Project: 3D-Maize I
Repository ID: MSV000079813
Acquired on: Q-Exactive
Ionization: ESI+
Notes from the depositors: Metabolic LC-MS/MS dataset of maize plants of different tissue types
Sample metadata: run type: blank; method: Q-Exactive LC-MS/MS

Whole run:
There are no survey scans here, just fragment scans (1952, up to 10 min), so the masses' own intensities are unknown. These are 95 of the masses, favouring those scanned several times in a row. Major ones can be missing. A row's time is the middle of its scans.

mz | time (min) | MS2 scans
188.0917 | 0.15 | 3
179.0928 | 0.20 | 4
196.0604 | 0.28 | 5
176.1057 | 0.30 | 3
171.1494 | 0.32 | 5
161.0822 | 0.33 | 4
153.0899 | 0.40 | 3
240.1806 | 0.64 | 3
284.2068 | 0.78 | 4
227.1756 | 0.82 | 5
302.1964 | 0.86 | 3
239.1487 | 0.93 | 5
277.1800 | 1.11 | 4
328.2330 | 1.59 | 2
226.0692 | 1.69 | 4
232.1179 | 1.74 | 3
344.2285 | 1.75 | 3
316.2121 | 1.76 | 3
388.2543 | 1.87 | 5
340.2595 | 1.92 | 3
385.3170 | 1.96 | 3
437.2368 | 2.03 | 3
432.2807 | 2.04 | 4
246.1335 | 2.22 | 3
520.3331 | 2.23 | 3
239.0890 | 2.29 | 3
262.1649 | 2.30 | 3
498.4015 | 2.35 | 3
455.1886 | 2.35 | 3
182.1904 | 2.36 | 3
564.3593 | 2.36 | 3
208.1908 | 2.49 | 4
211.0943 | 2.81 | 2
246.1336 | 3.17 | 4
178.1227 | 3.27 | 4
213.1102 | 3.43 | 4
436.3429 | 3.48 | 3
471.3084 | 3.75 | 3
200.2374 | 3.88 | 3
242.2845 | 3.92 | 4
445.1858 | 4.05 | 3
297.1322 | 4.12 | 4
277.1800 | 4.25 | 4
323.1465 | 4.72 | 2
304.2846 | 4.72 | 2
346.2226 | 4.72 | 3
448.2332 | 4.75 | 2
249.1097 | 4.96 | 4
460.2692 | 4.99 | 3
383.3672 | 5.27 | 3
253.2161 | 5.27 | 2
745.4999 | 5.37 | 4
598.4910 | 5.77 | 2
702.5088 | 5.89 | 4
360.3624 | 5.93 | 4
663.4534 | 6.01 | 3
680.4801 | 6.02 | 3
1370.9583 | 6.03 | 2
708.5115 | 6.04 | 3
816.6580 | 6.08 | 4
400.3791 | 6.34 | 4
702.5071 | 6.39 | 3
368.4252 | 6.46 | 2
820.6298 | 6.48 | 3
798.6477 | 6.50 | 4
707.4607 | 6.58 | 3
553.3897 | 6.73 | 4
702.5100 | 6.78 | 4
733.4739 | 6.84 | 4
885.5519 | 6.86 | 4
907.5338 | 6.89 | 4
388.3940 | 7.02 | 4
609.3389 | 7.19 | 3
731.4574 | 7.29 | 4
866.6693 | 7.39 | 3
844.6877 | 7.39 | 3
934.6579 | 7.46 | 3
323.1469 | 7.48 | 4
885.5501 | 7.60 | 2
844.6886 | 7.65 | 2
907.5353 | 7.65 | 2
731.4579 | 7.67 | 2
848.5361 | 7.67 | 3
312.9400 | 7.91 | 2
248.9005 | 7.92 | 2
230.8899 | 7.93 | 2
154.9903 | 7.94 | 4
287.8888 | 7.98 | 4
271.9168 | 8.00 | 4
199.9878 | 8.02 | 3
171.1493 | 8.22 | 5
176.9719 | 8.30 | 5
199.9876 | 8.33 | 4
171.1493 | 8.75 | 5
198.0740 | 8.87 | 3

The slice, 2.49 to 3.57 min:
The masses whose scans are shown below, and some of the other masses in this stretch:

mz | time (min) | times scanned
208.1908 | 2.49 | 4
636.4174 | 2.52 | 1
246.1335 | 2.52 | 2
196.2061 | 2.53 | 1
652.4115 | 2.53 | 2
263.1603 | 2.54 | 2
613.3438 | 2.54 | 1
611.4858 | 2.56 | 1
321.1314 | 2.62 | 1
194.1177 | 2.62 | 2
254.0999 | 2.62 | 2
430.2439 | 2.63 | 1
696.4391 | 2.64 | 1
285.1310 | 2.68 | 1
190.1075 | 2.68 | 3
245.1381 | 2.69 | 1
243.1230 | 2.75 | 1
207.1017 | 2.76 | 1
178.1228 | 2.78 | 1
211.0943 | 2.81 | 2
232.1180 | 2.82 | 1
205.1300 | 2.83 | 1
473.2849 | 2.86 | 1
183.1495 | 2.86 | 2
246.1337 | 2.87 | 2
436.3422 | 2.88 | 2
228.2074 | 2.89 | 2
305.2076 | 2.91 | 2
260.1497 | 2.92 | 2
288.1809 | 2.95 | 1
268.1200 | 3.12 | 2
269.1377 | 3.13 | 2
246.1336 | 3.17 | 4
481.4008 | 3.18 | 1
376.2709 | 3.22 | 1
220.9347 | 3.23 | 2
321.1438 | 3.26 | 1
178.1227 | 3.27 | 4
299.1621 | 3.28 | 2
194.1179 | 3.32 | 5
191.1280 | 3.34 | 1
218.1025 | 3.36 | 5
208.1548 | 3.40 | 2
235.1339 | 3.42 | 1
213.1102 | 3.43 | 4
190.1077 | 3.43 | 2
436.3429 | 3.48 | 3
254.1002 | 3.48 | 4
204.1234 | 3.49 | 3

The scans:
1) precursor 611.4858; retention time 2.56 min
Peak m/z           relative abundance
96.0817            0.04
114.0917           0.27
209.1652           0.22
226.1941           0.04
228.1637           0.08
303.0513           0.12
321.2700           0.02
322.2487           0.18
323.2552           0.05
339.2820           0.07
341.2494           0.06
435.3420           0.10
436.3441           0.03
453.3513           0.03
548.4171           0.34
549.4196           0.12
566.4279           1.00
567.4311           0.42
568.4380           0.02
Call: Precursor loses C2H7N to 566.4279. By mass alone: 114.0917 C6H12NO+.

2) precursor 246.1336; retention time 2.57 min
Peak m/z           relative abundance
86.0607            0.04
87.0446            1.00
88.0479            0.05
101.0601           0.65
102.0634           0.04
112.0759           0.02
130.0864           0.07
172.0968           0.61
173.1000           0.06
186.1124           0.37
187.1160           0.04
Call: Ion C11H20NO5+, likely [M+H]+ of C11H19NO5; structure open. (p = 0.91). Likely class: Carboxylic acids and derivatives.
Possible structures for C11H19NO5 [M+H]+ (probability):
- 14% CCC(=O)OCCN(CCOC(C)=O)C(C)=O (in silico)
- 5% CCC(=O)N(CCOC(C)=O)CCOC(C)=O (in silico)
- 81% none of these
Annotated peaks:
- 86.0607 = C4H8NO+
- 87.0446 = C4H7O2+
- 101.0601 = C5H9O2+
- 130.0864 = C6H12NO2+
- 172.0968 = C8H14NO3+ (C3H6O2 lost)
- 186.1124 = C9H16NO3+ (C2H4O2 lost)

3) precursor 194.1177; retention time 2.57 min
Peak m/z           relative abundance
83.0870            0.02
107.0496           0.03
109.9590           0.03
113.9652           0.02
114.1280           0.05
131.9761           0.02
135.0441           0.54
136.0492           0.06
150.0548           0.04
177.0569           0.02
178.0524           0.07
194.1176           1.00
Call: Composition C11H16NO2+; not identified further. (p = 0.99).
Annotated peaks:
- 107.0496 = C7H7O+ (C4H9NO lost)
- 135.0441 = C8H7O2+ (C3H9N lost)
- 150.0548 = C8H8NO2+ (C3H8 lost)
- 194.1176 = C11H16NO2+ (precursor)

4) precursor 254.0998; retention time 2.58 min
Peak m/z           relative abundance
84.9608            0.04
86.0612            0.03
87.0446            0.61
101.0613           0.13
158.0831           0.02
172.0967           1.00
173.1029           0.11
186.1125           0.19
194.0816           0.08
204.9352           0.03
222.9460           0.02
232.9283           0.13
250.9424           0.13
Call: Ion C10H17NNaO5+, likely [M+Na]+ of C10H17NO5; structure open. (p = 0.91). Likely class: Carboxylic acids and derivatives. This ion alone may not settle the call.
Annotated peaks:
- 87.0446 = C4H7O2+
- 172.0967 = C8H14NO3+ (C2H3NaO2 lost)
- 186.1125 = C9H16NO3+ (CHNaO2 lost)
- 194.0816 = C10H12NO3+

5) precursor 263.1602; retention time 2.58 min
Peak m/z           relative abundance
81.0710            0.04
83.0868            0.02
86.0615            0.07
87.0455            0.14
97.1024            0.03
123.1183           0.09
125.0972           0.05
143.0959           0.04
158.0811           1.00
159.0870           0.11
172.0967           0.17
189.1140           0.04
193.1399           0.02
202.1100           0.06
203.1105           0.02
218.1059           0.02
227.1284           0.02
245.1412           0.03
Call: Composition C11H23N2O5+; not identified further. This ion alone may not settle the call. (p = 0.91).
Annotated peaks:
- 125.0972 = C8H13O+
- 158.0811 = C7H12NO3+
- 172.0967 = C8H14NO3+ (C3H9NO2 lost)

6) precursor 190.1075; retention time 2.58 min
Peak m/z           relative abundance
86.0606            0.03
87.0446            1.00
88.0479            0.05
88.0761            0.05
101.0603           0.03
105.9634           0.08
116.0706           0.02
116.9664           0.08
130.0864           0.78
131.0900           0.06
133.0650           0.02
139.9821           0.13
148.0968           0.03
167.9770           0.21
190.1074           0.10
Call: Composition C8H16NO4+; not identified further. (p = 1.00).
Annotated peaks:
- 87.0446 = C4H7O2+
- 88.0761 = C4H10NO+
- 130.0864 = C6H12NO2+ (C2H4O2 lost)
- 190.1074 = C8H16NO4+ (precursor)

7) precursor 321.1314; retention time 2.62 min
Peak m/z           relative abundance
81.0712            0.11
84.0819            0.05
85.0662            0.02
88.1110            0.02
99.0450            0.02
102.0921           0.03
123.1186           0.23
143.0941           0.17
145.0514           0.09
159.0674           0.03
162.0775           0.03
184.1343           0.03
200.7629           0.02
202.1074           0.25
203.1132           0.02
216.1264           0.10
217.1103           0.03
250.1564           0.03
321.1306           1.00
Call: By mass alone: 145.0514 C7H5N4+, 102.0921 C5H12NO+, 99.0450 C5H7O2+.

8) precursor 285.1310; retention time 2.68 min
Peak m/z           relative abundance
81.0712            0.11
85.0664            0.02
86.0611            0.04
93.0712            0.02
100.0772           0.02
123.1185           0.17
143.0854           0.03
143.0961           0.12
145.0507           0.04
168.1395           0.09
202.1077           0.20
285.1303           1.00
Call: By mass alone: 143.0854 C11H11+.

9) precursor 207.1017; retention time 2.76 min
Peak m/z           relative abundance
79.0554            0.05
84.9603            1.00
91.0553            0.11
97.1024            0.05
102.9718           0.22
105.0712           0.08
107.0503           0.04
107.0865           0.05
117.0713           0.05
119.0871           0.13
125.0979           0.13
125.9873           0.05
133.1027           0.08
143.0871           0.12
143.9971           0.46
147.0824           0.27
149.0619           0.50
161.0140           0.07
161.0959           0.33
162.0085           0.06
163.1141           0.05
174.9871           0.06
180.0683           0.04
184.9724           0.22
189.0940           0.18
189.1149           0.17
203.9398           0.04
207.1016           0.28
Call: Tentative composition C12H15O3+. This scan alone may not settle the call. Much of the strong signal is not assigned to this ion.

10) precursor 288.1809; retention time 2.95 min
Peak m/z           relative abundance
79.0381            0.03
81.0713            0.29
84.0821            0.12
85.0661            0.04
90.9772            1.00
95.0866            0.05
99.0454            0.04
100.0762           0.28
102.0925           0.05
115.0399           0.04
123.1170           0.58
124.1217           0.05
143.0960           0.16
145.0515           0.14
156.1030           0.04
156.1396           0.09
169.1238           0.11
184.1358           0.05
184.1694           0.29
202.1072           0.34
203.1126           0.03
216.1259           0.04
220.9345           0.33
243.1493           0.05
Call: By mass alone: 145.0515 C7H5N4+, 123.1170 C9H15+, 100.0762 C5H10NO+.

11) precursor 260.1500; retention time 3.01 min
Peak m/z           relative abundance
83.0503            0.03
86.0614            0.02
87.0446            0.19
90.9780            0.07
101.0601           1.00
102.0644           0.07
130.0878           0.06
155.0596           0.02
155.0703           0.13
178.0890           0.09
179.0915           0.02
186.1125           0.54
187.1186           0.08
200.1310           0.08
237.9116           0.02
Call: Tentative composition C12H22NO5+. This ion alone may not settle the call. (p = 0.51).
Annotated peaks:
- 87.0446 = C4H7O2+
- 101.0601 = C5H9O2+
- 155.0703 = C8H11O3+
- 186.1125 = C9H16NO3+ (C3H6O2 lost)

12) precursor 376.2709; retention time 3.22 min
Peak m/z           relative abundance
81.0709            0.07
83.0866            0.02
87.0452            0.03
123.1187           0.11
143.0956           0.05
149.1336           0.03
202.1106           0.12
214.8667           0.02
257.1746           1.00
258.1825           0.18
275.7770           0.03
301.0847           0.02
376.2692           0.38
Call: Candidate ion formulas, none certain: C19H38NO6+ 0.10.

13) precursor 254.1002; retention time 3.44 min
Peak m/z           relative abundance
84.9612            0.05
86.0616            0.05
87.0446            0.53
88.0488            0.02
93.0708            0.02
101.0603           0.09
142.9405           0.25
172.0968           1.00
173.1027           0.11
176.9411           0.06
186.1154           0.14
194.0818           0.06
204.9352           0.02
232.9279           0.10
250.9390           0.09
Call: Ion C10H17NNaO5+, likely [M+Na]+ of C10H17NO5; structure open. This ion alone may not settle the call. (p = 0.91).
Annotated peaks:
- 87.0446 = C4H7O2+
- 101.0603 = C5H9O2+
- 172.0968 = C8H14NO3+ (C2H3NaO2 lost)
- 194.0818 = C10H12NO3+

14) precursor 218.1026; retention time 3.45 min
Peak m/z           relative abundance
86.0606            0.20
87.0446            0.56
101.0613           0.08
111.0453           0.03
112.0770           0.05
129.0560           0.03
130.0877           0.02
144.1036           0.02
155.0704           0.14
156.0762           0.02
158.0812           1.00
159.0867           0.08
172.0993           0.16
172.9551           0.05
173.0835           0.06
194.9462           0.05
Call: Ion C9H16NO5+, likely [M+H]+ of C9H15NO5; structure open. (p = 0.98). Likely class: Carboxylic acids and derivatives.
Possible structures for C9H15NO5 [M+H]+ (probability):
- 11% 2-[2-acetyloxyethyl(formyl)amino]ethyl acetate, CC(=O)OCCN(C=O)CCOC(C)=O
- 89% none of these
Annotated peaks:
- 86.0606 = C4H8NO+
- 87.0446 = C4H7O2+
- 112.0770 = C6H10NO+
- 155.0704 = C8H11O3+ (CH5NO2 lost)
- 158.0812 = C7H12NO3+ (C2H4O2 lost)

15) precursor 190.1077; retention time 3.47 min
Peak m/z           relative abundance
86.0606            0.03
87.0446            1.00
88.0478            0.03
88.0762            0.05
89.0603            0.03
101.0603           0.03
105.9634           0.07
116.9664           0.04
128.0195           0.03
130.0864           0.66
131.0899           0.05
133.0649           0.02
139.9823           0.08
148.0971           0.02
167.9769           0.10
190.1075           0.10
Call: Composition C8H16NO4+; not identified further. (p = 1.00). Likely class: Carboxylic acids and derivatives.
Annotated peaks:
- 87.0446 = C4H7O2+
- 88.0762 = C4H10NO+
- 130.0864 = C6H12NO2+ (C2H4O2 lost)
- 190.1075 = C8H16NO4+ (precursor)

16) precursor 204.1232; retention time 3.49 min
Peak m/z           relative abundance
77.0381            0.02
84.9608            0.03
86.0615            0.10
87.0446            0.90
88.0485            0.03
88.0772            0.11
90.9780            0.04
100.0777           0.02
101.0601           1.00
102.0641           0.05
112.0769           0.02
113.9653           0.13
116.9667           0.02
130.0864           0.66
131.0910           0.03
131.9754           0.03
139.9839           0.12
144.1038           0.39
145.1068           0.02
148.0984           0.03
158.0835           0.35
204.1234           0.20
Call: Composition C9H18NO4+; not identified further. (p = 0.99). Likely class: Carboxylic acids and derivatives.
Annotated peaks:
- 87.0446 = C4H7O2+
- 101.0601 = C5H9O2+
- 130.0864 = C6H12NO2+ (C3H6O2 lost)
- 204.1234 = C9H18NO4+ (precursor)

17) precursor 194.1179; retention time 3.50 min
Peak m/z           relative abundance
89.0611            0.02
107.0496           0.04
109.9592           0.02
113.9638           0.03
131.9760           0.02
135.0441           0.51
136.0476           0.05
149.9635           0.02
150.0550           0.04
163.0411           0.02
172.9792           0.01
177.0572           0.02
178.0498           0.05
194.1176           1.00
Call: Composition C11H16NO2+; not identified further. (p = 0.99).
Annotated peaks:
- 107.0496 = C7H7O+ (C4H9NO lost)
- 135.0441 = C8H7O2+ (C3H9N lost)
- 150.0550 = C8H8NO2+ (C3H8 lost)
- 194.1176 = C11H16NO2+ (precursor)

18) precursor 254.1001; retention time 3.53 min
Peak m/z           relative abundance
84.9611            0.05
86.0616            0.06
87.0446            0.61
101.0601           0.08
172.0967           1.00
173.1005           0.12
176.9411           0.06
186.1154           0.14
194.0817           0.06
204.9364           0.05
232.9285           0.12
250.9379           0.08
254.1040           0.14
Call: Ion C10H17NNaO5+, likely [M+Na]+ of C10H17NO5; structure open. This ion alone may not settle the call. (p = 0.91).
Annotated peaks:
- 87.0446 = C4H7O2+
- 101.0601 = C5H9O2+
- 172.0967 = C8H14NO3+ (C2H3NaO2 lost)
- 194.0817 = C10H12NO3+

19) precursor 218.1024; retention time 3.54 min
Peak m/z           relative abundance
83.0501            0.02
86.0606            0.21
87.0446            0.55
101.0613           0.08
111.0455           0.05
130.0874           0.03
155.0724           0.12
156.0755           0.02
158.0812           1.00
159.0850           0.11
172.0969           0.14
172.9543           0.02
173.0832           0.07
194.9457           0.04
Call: Ion C9H16NO5+, likely [M+H]+ of C9H15NO5; structure open. (p = 0.98). Likely class: Carboxylic acids and derivatives.
Possible structures for C9H15NO5 [M+H]+ (probability):
- 11% 2-[2-acetyloxyethyl(formyl)amino]ethyl acetate, CC(=O)OCCN(C=O)CCOC(C)=O
- 89% none of these
Annotated peaks:
- 86.0606 = C4H8NO+
- 87.0446 = C4H7O2+
- 158.0812 = C7H12NO3+ (C2H4O2 lost)
- 172.0969 = C8H14NO3+ (CH2O2 lost)

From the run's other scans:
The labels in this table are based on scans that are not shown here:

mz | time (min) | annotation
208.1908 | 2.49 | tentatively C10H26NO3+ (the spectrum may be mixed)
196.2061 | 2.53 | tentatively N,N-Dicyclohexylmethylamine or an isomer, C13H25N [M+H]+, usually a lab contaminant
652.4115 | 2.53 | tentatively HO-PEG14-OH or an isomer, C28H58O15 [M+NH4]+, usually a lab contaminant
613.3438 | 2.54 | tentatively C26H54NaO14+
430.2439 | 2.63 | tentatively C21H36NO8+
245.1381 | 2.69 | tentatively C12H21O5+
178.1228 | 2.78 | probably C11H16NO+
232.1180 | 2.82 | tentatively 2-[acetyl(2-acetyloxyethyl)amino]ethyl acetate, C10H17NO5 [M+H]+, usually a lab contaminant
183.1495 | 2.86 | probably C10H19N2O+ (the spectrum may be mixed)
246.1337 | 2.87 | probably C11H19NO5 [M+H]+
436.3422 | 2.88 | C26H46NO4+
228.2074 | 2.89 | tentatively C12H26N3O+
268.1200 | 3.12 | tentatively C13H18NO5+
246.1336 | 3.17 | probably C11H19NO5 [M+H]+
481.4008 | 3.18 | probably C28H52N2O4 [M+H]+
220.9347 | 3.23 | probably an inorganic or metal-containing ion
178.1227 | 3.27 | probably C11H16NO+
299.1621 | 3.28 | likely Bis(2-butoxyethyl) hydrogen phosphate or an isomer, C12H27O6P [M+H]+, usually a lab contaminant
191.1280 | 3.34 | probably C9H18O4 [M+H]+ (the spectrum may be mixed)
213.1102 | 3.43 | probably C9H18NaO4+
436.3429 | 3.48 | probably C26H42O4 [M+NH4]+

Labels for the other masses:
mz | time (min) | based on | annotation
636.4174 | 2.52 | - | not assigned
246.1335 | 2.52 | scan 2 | probably C11H19NO5 [M+H]+
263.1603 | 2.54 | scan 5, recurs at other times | probably C11H23N2O5+ (perhaps background, or a peak's tail)
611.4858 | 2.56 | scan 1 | not assigned
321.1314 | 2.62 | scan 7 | not assigned
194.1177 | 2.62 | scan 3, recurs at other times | C11H16NO2+ (perhaps background, or a peak's tail)
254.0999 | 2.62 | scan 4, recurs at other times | probably C10H17NO5 [M+Na]+ (perhaps background, or a peak's tail)
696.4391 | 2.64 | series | probably a PEG-type polymer or detergent, one of a series 44.026 Da apart in neutral mass
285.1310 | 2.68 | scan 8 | not assigned
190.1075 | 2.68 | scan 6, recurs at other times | C8H16NO4+ (perhaps background, or a peak's tail)
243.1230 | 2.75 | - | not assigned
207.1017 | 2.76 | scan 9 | tentatively C12H15O3+ (the spectrum may be mixed)
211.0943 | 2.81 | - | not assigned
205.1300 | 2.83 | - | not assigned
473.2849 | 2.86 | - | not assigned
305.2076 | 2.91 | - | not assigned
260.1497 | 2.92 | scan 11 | tentatively C12H22NO5+
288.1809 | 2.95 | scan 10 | not assigned
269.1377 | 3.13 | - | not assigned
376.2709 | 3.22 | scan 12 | not assigned
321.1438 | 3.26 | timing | probably [M+Na]+ of the molecule that gives 299.1621 (likely Bis(2-butoxyethyl) hydrogen phosphate or an isomer), usually a lab contaminant
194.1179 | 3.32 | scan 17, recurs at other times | C11H16NO2+ (perhaps background, or a peak's tail)
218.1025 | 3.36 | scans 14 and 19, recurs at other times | probably C9H15NO5 [M+H]+ (perhaps background, or a peak's tail)
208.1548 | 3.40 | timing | probably [M+NH4]+ of the molecule that gives 191.1280 (C9H18O4)
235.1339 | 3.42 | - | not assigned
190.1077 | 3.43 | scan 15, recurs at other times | C8H16NO4+ (perhaps background, or a peak's tail)
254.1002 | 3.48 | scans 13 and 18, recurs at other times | probably C10H17NO5 [M+Na]+ (perhaps background, or a peak's tail)
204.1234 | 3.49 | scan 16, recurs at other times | C9H18NO4+ (perhaps background, or a peak's tail)

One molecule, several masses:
- At 3.28 min, 2 masses probably come from one molecule, likely Bis(2-butoxyethyl) hydrogen phosphate or an isomer (C12H27O6P), usually a lab contaminant: 299.1621 [M+H]+ and 321.1438 [M+Na]+.
- At 3.34 min, 2 masses probably come from one molecule, C9H18O4: 191.1280 [M+H]+ and 208.1548 [M+NH4]+.